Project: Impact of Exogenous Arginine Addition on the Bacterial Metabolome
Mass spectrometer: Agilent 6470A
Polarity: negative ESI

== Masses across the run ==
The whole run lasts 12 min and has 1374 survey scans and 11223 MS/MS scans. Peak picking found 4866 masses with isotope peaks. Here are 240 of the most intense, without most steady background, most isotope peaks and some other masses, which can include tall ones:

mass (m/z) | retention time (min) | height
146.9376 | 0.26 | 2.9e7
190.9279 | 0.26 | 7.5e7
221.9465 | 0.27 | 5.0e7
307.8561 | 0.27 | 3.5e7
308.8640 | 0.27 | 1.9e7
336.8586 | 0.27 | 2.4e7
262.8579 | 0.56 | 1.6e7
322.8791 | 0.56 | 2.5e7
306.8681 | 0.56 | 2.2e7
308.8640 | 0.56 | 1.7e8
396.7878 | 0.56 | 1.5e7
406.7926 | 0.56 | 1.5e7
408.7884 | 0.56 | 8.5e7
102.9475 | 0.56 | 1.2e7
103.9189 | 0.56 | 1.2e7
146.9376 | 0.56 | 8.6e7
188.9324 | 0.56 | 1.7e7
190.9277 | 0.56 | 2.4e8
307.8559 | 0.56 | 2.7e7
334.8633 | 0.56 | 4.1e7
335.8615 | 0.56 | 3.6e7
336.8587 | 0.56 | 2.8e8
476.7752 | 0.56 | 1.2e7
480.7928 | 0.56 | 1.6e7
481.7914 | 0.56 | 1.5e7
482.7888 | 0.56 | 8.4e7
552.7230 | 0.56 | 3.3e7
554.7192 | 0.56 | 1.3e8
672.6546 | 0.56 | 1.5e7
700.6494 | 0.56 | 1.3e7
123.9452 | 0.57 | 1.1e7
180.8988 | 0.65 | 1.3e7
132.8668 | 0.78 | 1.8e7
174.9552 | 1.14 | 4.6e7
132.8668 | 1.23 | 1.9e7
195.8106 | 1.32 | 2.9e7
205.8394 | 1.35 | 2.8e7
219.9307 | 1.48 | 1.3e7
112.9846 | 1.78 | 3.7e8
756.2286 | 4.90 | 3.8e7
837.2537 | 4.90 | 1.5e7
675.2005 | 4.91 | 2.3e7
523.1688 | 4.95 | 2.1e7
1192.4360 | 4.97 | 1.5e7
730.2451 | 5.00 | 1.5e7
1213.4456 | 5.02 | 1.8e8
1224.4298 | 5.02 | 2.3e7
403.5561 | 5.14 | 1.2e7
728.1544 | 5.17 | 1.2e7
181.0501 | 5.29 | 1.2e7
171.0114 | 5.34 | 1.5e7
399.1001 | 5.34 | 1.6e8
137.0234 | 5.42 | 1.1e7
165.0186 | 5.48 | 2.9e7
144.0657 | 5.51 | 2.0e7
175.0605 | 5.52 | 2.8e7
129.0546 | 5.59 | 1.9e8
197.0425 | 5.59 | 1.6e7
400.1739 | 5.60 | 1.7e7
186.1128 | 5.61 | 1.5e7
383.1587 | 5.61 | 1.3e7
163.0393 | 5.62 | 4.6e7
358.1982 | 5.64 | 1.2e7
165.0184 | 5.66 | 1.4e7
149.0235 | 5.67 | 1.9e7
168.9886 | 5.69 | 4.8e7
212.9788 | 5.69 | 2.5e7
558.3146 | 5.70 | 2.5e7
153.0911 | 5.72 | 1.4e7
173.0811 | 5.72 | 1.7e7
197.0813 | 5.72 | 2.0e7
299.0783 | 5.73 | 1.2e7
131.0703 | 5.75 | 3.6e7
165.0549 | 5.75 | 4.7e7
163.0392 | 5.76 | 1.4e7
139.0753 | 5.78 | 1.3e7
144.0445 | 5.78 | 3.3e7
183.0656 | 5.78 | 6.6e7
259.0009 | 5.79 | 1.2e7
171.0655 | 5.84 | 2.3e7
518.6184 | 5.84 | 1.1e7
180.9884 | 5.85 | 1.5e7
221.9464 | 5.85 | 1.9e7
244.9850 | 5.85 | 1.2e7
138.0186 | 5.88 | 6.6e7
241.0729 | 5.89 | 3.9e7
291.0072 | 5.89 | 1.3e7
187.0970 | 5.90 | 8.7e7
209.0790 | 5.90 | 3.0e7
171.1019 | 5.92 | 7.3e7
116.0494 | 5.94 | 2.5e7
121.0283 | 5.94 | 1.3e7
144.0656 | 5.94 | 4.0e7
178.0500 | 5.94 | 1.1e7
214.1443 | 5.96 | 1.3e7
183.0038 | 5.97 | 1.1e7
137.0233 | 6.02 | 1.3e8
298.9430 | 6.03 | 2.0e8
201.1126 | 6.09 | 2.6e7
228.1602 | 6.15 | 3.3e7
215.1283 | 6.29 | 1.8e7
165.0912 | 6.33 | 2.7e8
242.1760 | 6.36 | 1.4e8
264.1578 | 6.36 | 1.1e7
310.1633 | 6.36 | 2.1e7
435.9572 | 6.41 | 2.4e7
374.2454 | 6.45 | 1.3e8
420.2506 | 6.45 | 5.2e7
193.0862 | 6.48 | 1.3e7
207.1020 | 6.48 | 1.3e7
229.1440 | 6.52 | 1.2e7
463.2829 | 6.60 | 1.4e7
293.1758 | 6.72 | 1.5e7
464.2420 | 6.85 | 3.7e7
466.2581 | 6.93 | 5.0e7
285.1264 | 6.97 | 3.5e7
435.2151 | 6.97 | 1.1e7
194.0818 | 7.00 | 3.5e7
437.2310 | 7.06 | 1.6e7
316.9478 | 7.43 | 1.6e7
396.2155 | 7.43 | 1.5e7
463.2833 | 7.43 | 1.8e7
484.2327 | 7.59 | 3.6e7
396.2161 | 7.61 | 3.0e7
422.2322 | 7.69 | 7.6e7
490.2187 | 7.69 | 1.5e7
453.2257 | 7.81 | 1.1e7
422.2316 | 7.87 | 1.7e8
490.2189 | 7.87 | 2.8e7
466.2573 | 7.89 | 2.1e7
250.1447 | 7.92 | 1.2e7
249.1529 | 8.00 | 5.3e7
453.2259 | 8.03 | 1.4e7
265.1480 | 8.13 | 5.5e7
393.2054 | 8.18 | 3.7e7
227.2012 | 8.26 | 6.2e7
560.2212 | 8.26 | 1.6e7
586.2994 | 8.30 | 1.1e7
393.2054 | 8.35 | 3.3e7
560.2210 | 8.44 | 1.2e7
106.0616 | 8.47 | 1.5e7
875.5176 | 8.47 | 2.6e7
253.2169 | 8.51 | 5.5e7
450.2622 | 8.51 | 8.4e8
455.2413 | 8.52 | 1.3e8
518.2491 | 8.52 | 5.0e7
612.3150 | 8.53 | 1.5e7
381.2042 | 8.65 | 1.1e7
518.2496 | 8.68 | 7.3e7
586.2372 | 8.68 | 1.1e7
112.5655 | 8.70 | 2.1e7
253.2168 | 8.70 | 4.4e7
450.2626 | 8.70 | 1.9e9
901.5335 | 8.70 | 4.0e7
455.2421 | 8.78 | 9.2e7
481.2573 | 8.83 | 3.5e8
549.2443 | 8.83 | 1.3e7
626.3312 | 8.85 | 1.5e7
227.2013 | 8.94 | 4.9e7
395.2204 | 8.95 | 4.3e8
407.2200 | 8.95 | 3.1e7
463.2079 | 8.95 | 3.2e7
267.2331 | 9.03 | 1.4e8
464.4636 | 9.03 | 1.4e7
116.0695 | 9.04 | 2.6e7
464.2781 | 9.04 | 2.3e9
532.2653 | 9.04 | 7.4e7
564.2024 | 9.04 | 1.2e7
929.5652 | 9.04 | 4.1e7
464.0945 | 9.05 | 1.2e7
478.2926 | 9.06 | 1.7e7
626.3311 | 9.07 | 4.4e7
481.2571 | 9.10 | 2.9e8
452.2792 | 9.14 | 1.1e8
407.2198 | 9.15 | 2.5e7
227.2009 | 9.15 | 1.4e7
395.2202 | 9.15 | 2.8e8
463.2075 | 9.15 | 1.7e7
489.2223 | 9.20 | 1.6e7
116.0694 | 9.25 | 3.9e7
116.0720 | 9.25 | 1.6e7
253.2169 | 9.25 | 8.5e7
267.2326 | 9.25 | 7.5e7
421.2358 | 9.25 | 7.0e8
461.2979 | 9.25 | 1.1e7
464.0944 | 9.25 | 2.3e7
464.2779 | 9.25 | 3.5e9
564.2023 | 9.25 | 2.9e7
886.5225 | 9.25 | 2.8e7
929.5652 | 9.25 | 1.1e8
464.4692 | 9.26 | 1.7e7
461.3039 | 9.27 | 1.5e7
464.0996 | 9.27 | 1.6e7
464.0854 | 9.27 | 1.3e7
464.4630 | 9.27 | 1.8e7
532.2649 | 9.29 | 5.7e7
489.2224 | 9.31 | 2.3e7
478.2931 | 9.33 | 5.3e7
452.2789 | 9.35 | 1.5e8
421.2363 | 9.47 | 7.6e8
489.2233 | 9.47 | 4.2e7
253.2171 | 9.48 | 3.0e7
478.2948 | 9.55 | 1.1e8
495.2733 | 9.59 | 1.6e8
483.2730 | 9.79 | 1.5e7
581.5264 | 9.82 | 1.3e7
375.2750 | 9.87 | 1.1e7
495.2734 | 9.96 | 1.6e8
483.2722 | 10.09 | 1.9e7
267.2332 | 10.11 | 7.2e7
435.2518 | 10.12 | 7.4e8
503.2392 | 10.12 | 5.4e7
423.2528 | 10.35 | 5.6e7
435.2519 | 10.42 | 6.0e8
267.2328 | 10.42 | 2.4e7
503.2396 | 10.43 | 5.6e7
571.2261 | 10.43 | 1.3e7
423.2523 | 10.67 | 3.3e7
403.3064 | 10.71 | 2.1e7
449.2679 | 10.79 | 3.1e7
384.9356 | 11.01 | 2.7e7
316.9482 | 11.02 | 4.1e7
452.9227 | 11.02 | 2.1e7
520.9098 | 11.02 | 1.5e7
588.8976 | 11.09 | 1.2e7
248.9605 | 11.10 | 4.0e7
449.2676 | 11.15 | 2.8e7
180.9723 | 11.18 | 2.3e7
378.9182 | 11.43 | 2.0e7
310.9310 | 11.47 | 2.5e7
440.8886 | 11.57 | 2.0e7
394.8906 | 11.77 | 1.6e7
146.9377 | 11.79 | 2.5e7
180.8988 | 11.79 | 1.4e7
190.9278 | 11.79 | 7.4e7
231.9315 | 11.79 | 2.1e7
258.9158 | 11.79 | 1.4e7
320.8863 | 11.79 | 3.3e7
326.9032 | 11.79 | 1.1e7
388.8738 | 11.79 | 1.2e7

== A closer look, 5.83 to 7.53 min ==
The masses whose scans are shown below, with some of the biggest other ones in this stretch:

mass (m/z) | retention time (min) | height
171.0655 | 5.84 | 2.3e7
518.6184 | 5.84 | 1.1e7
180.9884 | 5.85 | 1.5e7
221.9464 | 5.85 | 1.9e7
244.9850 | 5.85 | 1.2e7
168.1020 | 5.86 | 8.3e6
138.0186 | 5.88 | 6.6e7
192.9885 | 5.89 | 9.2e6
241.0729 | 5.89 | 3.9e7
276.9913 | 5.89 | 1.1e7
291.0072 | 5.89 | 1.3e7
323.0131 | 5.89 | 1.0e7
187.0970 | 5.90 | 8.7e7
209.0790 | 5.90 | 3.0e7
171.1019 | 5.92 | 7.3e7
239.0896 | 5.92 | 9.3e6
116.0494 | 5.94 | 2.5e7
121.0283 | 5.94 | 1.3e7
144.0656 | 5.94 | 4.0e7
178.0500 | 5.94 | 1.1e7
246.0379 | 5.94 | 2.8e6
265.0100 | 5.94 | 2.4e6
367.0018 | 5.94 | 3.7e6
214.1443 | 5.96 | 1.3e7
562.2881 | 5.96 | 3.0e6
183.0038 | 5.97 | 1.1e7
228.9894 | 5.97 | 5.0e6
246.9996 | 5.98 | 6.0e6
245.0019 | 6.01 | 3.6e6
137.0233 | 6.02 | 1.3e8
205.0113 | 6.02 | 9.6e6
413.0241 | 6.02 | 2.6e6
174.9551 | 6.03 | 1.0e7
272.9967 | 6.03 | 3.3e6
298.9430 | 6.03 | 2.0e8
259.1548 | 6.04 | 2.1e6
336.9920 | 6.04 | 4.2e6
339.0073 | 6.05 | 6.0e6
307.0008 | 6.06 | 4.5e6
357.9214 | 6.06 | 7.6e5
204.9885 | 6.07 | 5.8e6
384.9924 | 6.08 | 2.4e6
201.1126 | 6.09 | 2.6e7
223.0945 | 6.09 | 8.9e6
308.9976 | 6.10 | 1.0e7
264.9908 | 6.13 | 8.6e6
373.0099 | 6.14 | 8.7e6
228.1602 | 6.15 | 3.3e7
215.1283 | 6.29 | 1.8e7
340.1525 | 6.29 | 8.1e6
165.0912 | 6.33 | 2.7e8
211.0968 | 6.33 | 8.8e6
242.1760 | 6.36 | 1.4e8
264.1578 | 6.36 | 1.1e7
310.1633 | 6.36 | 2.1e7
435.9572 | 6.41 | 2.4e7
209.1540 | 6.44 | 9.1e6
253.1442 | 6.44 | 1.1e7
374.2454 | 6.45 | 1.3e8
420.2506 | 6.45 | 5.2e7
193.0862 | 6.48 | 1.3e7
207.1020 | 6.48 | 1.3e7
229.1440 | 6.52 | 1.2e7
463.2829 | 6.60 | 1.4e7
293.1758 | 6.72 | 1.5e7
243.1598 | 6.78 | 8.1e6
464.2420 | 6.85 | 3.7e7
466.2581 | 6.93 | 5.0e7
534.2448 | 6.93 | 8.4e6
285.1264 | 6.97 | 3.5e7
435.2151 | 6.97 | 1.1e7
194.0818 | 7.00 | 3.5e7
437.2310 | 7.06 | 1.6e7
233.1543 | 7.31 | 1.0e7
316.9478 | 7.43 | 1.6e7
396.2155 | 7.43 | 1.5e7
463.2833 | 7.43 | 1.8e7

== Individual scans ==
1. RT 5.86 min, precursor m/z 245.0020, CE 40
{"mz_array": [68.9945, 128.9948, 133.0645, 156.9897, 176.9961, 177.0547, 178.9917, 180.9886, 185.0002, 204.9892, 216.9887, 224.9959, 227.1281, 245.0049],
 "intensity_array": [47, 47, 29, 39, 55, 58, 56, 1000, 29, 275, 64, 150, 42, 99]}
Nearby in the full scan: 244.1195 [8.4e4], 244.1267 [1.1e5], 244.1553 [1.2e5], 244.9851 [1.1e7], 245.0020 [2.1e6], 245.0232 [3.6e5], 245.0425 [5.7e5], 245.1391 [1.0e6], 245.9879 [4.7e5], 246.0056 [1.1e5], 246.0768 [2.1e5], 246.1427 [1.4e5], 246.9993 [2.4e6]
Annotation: Ion formula probably C8H3F6O2-. This ion alone may not settle the call. The spectrum may be mixed.
Peaks:
68.9945 CF3-
180.9886 C6HF4O2-
224.9959 C8H2F5O2-
245.0049 C8H3F6O2- precursor

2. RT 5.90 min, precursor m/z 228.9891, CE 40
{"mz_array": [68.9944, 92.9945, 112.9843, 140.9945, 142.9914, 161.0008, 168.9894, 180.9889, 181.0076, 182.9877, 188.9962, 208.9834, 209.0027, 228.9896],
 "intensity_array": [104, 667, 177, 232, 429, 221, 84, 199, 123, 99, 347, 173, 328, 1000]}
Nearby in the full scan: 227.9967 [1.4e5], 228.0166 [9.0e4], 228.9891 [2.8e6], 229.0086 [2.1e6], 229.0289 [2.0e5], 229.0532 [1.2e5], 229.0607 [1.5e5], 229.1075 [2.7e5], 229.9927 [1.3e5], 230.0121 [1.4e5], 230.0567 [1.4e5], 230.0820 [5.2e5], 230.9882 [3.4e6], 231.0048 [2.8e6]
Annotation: Composition C8F7-; not identified further. This ion alone may not settle the call. The spectrum may be mixed.

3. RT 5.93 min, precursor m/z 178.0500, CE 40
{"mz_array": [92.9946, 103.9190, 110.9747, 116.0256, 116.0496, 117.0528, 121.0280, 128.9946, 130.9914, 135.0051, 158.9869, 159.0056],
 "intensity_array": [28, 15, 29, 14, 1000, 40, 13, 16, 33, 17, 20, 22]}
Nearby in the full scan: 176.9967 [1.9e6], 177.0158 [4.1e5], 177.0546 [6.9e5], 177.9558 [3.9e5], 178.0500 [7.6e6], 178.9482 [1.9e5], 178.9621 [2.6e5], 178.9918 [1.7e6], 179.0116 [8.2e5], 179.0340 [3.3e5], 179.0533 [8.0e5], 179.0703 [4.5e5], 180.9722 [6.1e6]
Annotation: Candidate ion formulas, none certain: C9H8NO3-, score 0.91. The first would be C9H9NO3 as [M-H]-.

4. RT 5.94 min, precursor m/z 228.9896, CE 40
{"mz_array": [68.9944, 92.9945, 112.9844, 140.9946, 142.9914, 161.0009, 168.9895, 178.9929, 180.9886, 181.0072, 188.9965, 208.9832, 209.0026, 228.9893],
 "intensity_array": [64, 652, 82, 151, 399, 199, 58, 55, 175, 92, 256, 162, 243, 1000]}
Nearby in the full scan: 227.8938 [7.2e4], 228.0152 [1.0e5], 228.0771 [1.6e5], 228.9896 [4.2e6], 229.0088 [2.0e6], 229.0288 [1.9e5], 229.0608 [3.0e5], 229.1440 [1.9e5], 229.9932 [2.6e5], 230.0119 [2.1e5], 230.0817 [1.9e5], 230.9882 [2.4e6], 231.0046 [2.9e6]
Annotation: Composition C8F7-; not identified further. This ion alone may not settle the call.

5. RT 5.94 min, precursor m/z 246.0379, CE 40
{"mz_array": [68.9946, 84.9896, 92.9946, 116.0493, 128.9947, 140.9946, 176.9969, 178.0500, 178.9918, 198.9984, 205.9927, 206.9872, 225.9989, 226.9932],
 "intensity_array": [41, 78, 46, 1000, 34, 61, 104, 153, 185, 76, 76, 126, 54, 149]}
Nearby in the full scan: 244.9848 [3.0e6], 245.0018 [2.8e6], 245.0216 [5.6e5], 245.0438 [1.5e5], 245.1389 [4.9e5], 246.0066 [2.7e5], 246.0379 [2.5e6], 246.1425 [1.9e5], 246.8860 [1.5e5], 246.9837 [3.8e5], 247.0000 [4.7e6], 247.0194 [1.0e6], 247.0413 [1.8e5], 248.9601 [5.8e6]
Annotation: Ion formula probably C10H7F3NO3-.
Peaks:
68.9946 CF3-
84.9896 CF3O-
92.9946 C3F3-
198.9984 C9H2F3O2-
Ranked candidates for C10H8F3NO3 [M-H]-:
trifluoromethyl 2-benzamidoacetate, O=C(CNC(=O)c1ccccc1)OC(F)(F)F (0.16)
none of these (0.84)

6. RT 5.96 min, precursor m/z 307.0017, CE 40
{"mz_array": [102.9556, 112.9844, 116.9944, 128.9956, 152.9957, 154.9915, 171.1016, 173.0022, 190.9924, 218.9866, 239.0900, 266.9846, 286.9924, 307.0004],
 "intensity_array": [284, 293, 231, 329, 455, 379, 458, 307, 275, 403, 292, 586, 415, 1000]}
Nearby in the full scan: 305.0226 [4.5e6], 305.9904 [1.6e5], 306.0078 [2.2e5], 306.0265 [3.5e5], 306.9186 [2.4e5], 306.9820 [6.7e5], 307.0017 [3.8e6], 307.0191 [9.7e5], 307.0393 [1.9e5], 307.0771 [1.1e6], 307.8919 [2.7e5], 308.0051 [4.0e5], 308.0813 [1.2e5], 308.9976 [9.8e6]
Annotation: The ion at 152.9957 would be the monomer if this is a proton-bound dimer. Losses from the precursor: HF to 286.9924.

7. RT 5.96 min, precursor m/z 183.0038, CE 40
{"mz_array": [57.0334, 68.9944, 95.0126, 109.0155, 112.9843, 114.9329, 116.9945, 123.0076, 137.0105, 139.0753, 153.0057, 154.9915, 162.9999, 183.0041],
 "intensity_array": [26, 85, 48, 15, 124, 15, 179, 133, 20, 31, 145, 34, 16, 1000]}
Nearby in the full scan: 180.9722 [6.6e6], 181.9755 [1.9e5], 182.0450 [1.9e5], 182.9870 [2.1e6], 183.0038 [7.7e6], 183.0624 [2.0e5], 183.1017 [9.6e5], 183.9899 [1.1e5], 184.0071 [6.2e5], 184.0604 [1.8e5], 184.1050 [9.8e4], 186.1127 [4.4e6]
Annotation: [M-H]- of C6H4N2O5; a weak lead is 2,4-Dinitrophenol, O=[N+]([O-])c1ccc(O)c([N+](=O)[O-])c1 or something close to it.

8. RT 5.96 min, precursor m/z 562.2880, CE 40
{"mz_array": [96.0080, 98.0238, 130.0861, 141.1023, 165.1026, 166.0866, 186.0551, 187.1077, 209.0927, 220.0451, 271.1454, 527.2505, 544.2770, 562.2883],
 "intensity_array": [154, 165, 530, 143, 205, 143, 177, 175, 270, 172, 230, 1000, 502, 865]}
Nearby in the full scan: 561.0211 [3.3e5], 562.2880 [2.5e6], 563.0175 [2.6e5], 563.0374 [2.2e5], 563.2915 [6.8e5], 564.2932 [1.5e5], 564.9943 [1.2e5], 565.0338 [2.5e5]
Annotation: Losses from the precursor: H2O to 544.2770, H2O + NH3 to 527.2505. Candidate ion formulas, none certain: C32H40N3O6-, score 0.10.

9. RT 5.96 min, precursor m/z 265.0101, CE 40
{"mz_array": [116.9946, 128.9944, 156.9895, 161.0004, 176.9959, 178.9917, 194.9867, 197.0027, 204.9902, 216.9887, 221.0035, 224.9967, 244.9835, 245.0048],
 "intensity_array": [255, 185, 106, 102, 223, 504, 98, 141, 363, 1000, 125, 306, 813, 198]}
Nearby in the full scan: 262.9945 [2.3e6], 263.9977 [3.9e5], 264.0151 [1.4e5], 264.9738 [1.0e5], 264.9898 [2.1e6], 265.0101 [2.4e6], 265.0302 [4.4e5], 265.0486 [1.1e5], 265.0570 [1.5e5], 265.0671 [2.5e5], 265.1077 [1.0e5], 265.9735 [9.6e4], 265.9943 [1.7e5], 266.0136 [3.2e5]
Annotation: Ion formula probably C8H4F7O2-. This ion alone may not settle the call. The spectrum may be mixed.
Peaks:
116.9946 C5F3-
204.9902 C6F7-
216.9887 C7F7-
221.0035 C6H3F6O2-
245.0048 C8H3F6O2-

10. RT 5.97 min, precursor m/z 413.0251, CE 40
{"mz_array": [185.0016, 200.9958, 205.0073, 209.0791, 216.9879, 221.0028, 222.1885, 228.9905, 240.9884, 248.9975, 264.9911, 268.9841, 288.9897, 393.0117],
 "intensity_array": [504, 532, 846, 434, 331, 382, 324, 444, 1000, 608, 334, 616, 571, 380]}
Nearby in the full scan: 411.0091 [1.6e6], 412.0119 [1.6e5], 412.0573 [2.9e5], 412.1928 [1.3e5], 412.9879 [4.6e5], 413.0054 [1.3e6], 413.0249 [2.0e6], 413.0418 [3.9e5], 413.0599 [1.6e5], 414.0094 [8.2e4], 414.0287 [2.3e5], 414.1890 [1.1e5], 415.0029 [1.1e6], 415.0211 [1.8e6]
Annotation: Candidate ion formulas, none certain: C21H14ClO5S-, score 0.18; C11H14N2O13P-, score 0.09. The spectrum may be mixed.

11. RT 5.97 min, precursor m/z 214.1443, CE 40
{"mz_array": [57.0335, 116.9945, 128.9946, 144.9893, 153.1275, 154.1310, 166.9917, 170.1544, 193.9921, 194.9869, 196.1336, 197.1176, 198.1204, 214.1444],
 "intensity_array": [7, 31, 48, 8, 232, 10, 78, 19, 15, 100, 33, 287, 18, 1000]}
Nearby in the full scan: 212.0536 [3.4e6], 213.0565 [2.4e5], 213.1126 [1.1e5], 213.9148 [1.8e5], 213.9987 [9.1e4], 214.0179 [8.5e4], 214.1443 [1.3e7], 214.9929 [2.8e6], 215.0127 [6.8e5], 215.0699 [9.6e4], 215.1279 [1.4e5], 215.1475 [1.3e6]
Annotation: Ion formula probably C11H20NO3-.
Peaks:
153.1275 C10H17O-
170.1544 C10H20NO-
196.1336 C11H18NO2-
197.1176 C11H17O3-
214.1444 C11H20NO3- precursor

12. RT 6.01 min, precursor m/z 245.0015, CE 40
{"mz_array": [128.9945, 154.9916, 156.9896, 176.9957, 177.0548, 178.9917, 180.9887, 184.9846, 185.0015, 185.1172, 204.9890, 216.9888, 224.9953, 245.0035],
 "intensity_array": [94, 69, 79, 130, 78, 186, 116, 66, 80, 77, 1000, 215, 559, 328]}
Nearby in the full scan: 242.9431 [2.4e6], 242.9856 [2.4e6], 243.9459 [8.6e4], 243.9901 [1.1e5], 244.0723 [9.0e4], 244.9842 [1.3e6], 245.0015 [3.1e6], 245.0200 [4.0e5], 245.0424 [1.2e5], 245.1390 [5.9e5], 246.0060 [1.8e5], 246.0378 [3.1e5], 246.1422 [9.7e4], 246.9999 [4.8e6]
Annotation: Ion formula probably C8H3F6O2-. This ion alone may not settle the call.

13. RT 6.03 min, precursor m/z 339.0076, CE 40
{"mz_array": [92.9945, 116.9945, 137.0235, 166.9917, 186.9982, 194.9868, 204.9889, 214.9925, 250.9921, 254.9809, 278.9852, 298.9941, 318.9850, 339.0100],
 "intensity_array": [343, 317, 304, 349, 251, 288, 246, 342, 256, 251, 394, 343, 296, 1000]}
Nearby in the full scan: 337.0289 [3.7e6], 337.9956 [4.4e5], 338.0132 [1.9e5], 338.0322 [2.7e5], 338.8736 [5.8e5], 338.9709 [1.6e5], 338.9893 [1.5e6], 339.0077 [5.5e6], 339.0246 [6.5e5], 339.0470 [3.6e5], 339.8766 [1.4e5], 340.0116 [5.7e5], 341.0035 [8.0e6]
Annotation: Losses from the precursor: C2H4O2 to 278.9852. Candidate ion formulas, none certain: C14H6F3N2O3S-, score 0.65. Assuming C14H6F3N2O3S-: fragment formulas: 298.9941 C13H6F3O3S-, 137.0235 C7H5O3-, 116.9945 C5F3-, 92.9945 C3F3-.

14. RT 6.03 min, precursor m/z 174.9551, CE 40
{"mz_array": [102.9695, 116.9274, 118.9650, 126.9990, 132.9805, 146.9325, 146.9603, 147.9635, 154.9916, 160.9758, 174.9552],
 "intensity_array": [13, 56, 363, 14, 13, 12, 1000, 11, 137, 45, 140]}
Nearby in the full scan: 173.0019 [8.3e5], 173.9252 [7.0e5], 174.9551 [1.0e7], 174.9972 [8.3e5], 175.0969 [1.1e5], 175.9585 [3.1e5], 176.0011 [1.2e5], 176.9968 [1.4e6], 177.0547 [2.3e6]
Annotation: Reads as calcium adduct ion (CaC3H3O6-).

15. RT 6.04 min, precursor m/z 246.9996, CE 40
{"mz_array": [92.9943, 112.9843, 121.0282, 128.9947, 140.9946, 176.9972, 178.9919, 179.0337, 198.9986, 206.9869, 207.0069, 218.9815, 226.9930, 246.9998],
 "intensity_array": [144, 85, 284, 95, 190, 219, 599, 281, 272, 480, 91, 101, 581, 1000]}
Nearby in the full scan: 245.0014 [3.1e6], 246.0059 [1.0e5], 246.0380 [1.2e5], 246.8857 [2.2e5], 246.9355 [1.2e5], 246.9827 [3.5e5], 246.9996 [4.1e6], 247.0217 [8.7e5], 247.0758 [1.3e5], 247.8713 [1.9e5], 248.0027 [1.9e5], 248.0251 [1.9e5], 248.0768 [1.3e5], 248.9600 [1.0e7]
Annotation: Composition C8H2F7O-; not identified further.
Peaks:
92.9943 C3F3-
140.9946 C4HF4O-
176.9972 C7HF4O-
226.9930 C8HF6O-
246.9998 C8H2F7O- precursor

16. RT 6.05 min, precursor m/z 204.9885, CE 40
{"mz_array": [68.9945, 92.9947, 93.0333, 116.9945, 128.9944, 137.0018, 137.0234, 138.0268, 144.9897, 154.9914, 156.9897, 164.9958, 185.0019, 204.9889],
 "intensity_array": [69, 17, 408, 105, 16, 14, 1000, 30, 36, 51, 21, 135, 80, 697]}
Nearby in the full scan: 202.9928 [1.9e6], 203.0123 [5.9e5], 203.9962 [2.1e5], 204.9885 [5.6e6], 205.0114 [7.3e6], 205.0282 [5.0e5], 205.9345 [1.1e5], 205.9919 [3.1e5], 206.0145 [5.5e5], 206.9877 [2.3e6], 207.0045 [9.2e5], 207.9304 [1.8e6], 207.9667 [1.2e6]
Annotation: Candidate ion formulas, none certain: C7H6ClO5-, score 0.29. The spectrum may be mixed.

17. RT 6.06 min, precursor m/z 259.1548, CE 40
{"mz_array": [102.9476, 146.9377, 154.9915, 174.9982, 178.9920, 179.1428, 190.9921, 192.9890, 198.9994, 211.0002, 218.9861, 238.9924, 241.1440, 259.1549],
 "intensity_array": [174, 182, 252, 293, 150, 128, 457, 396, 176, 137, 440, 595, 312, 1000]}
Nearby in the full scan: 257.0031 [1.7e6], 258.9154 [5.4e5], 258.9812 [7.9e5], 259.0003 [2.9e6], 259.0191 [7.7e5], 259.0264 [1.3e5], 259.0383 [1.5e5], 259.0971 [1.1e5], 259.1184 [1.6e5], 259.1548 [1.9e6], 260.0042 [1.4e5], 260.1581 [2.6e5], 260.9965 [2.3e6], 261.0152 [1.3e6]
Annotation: Losses from the precursor: H2O to 241.1440. The spectrum may be mixed.

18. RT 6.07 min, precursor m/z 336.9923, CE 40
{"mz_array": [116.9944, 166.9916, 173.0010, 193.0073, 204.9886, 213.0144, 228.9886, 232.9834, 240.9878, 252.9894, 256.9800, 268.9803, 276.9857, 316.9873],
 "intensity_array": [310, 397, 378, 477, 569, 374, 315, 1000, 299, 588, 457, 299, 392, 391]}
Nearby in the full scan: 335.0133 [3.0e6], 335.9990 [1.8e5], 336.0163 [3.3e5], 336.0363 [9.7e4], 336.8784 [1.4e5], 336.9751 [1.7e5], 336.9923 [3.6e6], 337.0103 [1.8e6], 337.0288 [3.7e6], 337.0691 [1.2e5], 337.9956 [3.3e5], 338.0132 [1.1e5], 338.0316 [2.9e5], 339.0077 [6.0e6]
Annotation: Losses from the precursor: HF to 316.9873. The spectrum may be mixed.

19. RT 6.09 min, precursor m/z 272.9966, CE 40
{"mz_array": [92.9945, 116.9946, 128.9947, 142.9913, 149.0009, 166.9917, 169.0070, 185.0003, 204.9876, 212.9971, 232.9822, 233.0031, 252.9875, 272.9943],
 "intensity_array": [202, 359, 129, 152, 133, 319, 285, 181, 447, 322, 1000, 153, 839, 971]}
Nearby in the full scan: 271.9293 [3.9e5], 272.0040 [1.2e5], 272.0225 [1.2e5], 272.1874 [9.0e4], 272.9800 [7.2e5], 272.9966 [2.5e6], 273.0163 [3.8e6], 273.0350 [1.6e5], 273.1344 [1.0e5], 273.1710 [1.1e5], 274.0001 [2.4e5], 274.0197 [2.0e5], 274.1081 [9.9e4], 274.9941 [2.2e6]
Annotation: Losses from the precursor: HF to 252.9875. The spectrum may be mixed.

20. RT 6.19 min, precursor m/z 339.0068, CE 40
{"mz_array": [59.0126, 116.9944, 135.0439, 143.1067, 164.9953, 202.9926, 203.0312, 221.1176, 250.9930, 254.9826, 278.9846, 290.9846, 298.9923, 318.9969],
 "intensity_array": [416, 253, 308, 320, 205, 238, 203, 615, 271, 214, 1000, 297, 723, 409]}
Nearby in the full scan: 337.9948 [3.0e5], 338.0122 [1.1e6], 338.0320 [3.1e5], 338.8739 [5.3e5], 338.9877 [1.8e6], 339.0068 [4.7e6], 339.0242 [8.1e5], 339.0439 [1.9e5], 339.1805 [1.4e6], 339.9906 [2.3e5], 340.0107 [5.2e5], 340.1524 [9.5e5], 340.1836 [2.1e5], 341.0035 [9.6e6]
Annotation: Losses from the precursor: HF to 318.9969, C2H4O2 to 278.9846. The spectrum may be mixed.

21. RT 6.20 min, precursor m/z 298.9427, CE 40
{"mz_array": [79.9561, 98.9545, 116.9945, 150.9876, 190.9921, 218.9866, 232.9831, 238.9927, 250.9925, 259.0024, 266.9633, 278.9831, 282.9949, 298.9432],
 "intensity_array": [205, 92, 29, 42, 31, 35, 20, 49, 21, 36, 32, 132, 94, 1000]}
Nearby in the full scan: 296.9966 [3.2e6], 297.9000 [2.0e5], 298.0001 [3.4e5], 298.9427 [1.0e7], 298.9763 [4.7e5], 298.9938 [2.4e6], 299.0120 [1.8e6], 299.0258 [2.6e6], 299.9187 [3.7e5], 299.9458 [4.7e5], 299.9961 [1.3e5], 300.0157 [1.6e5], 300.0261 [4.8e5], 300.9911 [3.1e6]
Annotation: Reads as inorganic or metal-containing ion. This scan alone may not settle the call.

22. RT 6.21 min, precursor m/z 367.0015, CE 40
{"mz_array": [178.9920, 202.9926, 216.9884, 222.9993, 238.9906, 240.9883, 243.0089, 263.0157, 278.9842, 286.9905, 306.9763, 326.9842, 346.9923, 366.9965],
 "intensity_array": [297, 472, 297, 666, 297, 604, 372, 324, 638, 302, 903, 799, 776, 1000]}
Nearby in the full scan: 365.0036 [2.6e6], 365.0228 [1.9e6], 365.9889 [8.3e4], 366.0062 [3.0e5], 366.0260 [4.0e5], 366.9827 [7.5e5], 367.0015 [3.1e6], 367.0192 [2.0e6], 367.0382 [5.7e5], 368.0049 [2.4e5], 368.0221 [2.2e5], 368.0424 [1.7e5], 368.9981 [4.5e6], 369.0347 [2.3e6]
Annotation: Losses from the precursor: HF to 346.9923, C2H4O2 to 306.9763. The spectrum may be mixed.

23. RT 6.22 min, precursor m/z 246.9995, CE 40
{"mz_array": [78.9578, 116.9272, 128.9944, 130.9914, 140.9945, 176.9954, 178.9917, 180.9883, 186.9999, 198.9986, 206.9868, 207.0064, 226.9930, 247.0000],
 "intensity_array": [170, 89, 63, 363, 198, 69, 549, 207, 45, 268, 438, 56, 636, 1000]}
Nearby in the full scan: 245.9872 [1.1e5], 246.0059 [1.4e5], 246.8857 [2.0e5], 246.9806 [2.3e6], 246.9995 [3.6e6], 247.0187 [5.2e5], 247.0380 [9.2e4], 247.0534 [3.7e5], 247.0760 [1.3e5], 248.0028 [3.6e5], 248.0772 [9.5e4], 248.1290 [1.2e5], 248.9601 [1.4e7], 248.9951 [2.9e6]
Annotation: Likely formula C8H3F7O ([M-H]-, ion C8H2F7O-).
Peaks:
140.9945 C4HF4O-
176.9954 C7HF4O-
180.9883 C4F7-
226.9930 C8HF6O-
247.0000 C8H2F7O- precursor
Ranked candidates for C8H3F7O [M-H]-:
4-fluoro-3,5-bis(trifluoromethyl)phenol, Oc1cc(C(F)(F)F)c(F)c(C(F)(F)F)c1 (0.10)
2-fluoro-3,5-bis(trifluoromethyl)phenol, Oc1cc(C(F)(F)F)cc(C(F)(F)F)c1F (0.08)
3-fluoro-4,5-bis(trifluoromethyl)phenol, Oc1cc(F)c(C(F)(F)F)c(C(F)(F)F)c1 (0.07)
2-fluoro-3,4-bis(trifluoromethyl)phenol, Oc1ccc(C(F)(F)F)c(C(F)(F)F)c1F (0.04)
3-fluoro-2,5-bis(trifluoromethyl)phenol, Oc1cc(C(F)(F)F)cc(F)c1C(F)(F)F (0.04)
none of these (0.67)

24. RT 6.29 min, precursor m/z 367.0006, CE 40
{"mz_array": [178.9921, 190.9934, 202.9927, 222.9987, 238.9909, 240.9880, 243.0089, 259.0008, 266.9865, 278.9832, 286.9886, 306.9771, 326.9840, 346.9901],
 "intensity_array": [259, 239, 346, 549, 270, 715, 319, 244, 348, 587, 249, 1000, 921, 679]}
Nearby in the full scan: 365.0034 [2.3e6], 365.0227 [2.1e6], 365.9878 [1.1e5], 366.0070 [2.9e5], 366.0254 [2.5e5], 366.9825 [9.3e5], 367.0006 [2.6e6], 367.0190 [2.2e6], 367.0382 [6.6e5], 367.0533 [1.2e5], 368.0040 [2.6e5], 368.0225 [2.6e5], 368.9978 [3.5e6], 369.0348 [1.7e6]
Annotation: Losses from the precursor: HF to 346.9901, C2H4O2 to 306.9771. The spectrum may be mixed.

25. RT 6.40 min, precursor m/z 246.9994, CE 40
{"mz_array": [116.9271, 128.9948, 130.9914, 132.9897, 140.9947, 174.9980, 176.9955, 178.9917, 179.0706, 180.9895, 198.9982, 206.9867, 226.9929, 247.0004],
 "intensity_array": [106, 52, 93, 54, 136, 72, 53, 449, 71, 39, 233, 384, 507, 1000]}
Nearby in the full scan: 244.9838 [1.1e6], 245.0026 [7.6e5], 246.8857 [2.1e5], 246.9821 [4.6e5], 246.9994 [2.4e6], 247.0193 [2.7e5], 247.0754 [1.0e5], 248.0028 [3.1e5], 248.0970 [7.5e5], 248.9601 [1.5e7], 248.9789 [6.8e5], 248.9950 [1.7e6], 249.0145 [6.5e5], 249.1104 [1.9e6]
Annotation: Composition C8H2F7O-; not identified further.
Peaks:
132.9897 C5F3O-
140.9947 C4HF4O-
174.9980 C5HF6-
176.9955 C7HF4O-
180.9895 C4F7-
226.9929 C8HF6O-
247.0004 C8H2F7O- precursor

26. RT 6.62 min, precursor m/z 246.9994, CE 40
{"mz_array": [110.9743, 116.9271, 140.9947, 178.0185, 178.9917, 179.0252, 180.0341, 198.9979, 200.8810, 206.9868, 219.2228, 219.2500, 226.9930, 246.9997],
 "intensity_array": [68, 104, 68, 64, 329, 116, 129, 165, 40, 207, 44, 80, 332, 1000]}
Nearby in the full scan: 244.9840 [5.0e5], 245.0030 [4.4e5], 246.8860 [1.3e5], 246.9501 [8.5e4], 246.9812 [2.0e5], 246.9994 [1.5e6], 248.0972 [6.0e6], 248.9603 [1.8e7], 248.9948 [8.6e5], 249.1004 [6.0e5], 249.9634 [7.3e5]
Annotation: Likely formula C8H3F7O ([M-H]-, ion C8H2F7O-).

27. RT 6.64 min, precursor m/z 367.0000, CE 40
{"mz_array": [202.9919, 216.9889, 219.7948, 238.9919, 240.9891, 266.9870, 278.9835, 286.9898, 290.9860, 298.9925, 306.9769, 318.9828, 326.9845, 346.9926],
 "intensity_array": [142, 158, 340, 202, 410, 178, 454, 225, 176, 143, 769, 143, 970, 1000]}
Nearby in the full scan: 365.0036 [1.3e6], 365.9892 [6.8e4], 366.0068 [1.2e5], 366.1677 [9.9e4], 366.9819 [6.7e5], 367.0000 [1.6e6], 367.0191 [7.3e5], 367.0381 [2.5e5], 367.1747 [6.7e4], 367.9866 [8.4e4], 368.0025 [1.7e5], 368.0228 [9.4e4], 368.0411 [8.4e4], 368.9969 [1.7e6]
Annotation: Losses from the precursor: HF to 346.9926, C2H4O2 to 306.9769. The spectrum may be mixed.

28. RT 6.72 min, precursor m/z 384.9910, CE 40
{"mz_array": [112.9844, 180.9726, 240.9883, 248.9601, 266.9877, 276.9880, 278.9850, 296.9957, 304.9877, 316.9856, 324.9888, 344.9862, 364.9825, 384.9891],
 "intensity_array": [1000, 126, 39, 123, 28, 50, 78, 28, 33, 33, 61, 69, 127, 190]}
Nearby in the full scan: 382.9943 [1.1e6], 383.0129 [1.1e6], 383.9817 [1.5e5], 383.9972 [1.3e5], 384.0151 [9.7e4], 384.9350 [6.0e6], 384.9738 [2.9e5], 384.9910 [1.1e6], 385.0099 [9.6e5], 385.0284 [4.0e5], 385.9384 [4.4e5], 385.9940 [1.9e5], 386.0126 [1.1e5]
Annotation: Reads as inorganic or metal-containing ion. This scan alone may not settle the call. The spectrum may be mixed.

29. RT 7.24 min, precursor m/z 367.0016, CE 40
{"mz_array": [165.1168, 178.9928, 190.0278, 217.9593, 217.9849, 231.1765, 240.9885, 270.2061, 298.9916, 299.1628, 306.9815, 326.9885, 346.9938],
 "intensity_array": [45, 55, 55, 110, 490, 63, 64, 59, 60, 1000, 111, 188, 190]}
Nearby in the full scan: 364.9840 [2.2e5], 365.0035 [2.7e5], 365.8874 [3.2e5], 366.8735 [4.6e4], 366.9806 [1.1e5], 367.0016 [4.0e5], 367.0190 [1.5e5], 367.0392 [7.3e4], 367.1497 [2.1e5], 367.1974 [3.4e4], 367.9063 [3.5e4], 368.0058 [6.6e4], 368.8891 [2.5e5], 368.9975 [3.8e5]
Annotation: Unassigned. The spectrum may be mixed.

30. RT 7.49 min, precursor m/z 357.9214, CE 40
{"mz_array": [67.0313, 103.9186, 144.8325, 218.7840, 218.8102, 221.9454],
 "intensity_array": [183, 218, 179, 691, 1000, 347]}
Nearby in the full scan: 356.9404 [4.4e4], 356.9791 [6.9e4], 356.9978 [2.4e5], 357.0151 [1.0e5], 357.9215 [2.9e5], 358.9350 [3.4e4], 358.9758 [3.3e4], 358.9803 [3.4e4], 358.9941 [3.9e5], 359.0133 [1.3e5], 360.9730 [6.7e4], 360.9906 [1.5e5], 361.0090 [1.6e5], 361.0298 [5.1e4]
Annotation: Reads as inorganic or metal-containing ion.

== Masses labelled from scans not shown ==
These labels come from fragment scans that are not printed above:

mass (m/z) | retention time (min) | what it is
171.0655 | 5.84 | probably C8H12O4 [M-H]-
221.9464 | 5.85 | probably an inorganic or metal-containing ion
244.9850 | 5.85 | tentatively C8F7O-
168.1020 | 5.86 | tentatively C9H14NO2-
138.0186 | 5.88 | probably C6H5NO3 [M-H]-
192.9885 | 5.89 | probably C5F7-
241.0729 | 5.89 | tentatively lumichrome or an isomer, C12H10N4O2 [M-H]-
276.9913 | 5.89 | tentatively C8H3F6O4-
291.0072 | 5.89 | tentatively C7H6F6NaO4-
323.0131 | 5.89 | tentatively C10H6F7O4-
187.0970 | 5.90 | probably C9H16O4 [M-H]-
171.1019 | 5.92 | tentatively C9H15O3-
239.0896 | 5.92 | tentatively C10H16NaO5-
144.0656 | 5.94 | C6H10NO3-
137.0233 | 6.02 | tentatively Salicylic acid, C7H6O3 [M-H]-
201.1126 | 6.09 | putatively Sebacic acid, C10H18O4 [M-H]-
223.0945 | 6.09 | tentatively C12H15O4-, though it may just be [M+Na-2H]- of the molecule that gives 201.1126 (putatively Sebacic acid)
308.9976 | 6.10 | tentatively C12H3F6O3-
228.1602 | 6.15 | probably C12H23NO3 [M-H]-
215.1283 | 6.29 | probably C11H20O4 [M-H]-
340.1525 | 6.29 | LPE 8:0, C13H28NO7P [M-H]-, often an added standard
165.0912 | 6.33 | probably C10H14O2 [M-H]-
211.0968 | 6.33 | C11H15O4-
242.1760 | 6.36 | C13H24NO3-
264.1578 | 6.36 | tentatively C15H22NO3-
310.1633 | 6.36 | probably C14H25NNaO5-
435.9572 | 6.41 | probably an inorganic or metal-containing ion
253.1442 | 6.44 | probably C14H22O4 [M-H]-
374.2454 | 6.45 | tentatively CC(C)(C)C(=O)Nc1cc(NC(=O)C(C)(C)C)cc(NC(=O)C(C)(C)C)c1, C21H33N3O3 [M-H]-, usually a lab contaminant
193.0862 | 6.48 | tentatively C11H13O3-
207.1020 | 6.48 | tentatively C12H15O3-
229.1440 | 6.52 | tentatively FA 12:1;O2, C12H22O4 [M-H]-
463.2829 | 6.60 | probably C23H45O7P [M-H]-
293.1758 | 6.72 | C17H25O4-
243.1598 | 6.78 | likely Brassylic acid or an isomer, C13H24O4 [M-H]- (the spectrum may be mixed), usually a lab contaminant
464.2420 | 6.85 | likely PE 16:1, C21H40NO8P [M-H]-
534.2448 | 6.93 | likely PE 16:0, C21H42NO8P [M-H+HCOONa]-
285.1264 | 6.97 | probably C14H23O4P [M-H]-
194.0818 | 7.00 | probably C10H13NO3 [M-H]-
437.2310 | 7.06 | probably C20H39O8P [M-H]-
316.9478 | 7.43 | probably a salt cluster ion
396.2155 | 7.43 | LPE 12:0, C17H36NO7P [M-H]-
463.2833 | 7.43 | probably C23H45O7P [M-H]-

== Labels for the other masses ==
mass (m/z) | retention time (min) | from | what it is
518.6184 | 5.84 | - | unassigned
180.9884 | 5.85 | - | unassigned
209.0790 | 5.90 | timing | probably [M+Na-2H]- of the molecule that gives 187.0970 (C9H16O4)
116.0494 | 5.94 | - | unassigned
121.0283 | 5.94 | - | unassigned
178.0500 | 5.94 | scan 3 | unassigned
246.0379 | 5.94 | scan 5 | tentatively C10H7F3NO3-
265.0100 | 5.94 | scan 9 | tentatively C8H4F7O2- (the spectrum may be mixed)
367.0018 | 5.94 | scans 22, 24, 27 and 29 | unassigned
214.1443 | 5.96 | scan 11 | tentatively C11H20NO3-
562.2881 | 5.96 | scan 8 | unassigned
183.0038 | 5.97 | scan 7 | tentatively 2,4-Dinitrophenol or an isomer, C6H4N2O5 [M-H]-
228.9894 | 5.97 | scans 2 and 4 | probably C8F7- (the spectrum may be mixed)
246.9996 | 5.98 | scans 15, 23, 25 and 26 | probably C8H3F7O [M-H]-
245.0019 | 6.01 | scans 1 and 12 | tentatively C8H3F6O2- (the spectrum may be mixed)
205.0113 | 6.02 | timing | probably [M-H+HCOONa]- of the molecule that gives 137.0233 (tentatively Salicylic acid)
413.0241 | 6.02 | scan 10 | unassigned
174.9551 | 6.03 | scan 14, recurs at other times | probably a calcium adduct ion (perhaps background, or a peak's tail)
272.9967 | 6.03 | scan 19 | unassigned
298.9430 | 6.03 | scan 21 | probably an inorganic or metal-containing ion
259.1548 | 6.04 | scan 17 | unassigned
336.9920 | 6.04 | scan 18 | unassigned
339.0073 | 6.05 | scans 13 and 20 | unassigned
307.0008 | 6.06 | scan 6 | unassigned
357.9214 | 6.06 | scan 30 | probably an inorganic or metal-containing ion
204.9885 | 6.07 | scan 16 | unassigned
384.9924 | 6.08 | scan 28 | probably an inorganic or metal-containing ion
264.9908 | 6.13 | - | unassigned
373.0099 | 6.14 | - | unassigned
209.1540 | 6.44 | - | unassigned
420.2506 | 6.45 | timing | probably [M+HCOO]- of the molecule that gives 374.2454 (C21H33N3O3), usually a lab contaminant
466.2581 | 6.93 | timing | probably [M-H]- of the molecule that gives 534.2448 (likely PE 16:0)
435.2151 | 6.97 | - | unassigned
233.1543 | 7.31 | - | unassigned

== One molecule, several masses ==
- At 5.90 min, 2 masses probably come from one molecule, C9H16O4: 187.0970 [M-H]- and 209.0790 [M+Na-2H]-.
- At 6.02 min, 2 masses probably come from one molecule, tentatively Salicylic acid (C7H6O3): 137.0233 [M-H]- and 205.0113 [M-H+HCOONa]-.
- At 6.45 min, 2 masses probably come from one molecule, tentatively CC(C)(C)C(=O)Nc1cc(NC(=O)C(C)(C)C)cc(NC(=O)C(C)(C)C)c1 (C21H33N3O3), usually a lab contaminant: 374.2454 [M-H]- and 420.2506 [M+HCOO]-.
- At 6.93 min, 2 masses probably come from one molecule, likely PE 16:0 (C21H42NO8P): 534.2448 [M-H+HCOONa]- and 466.2581 [M-H]-.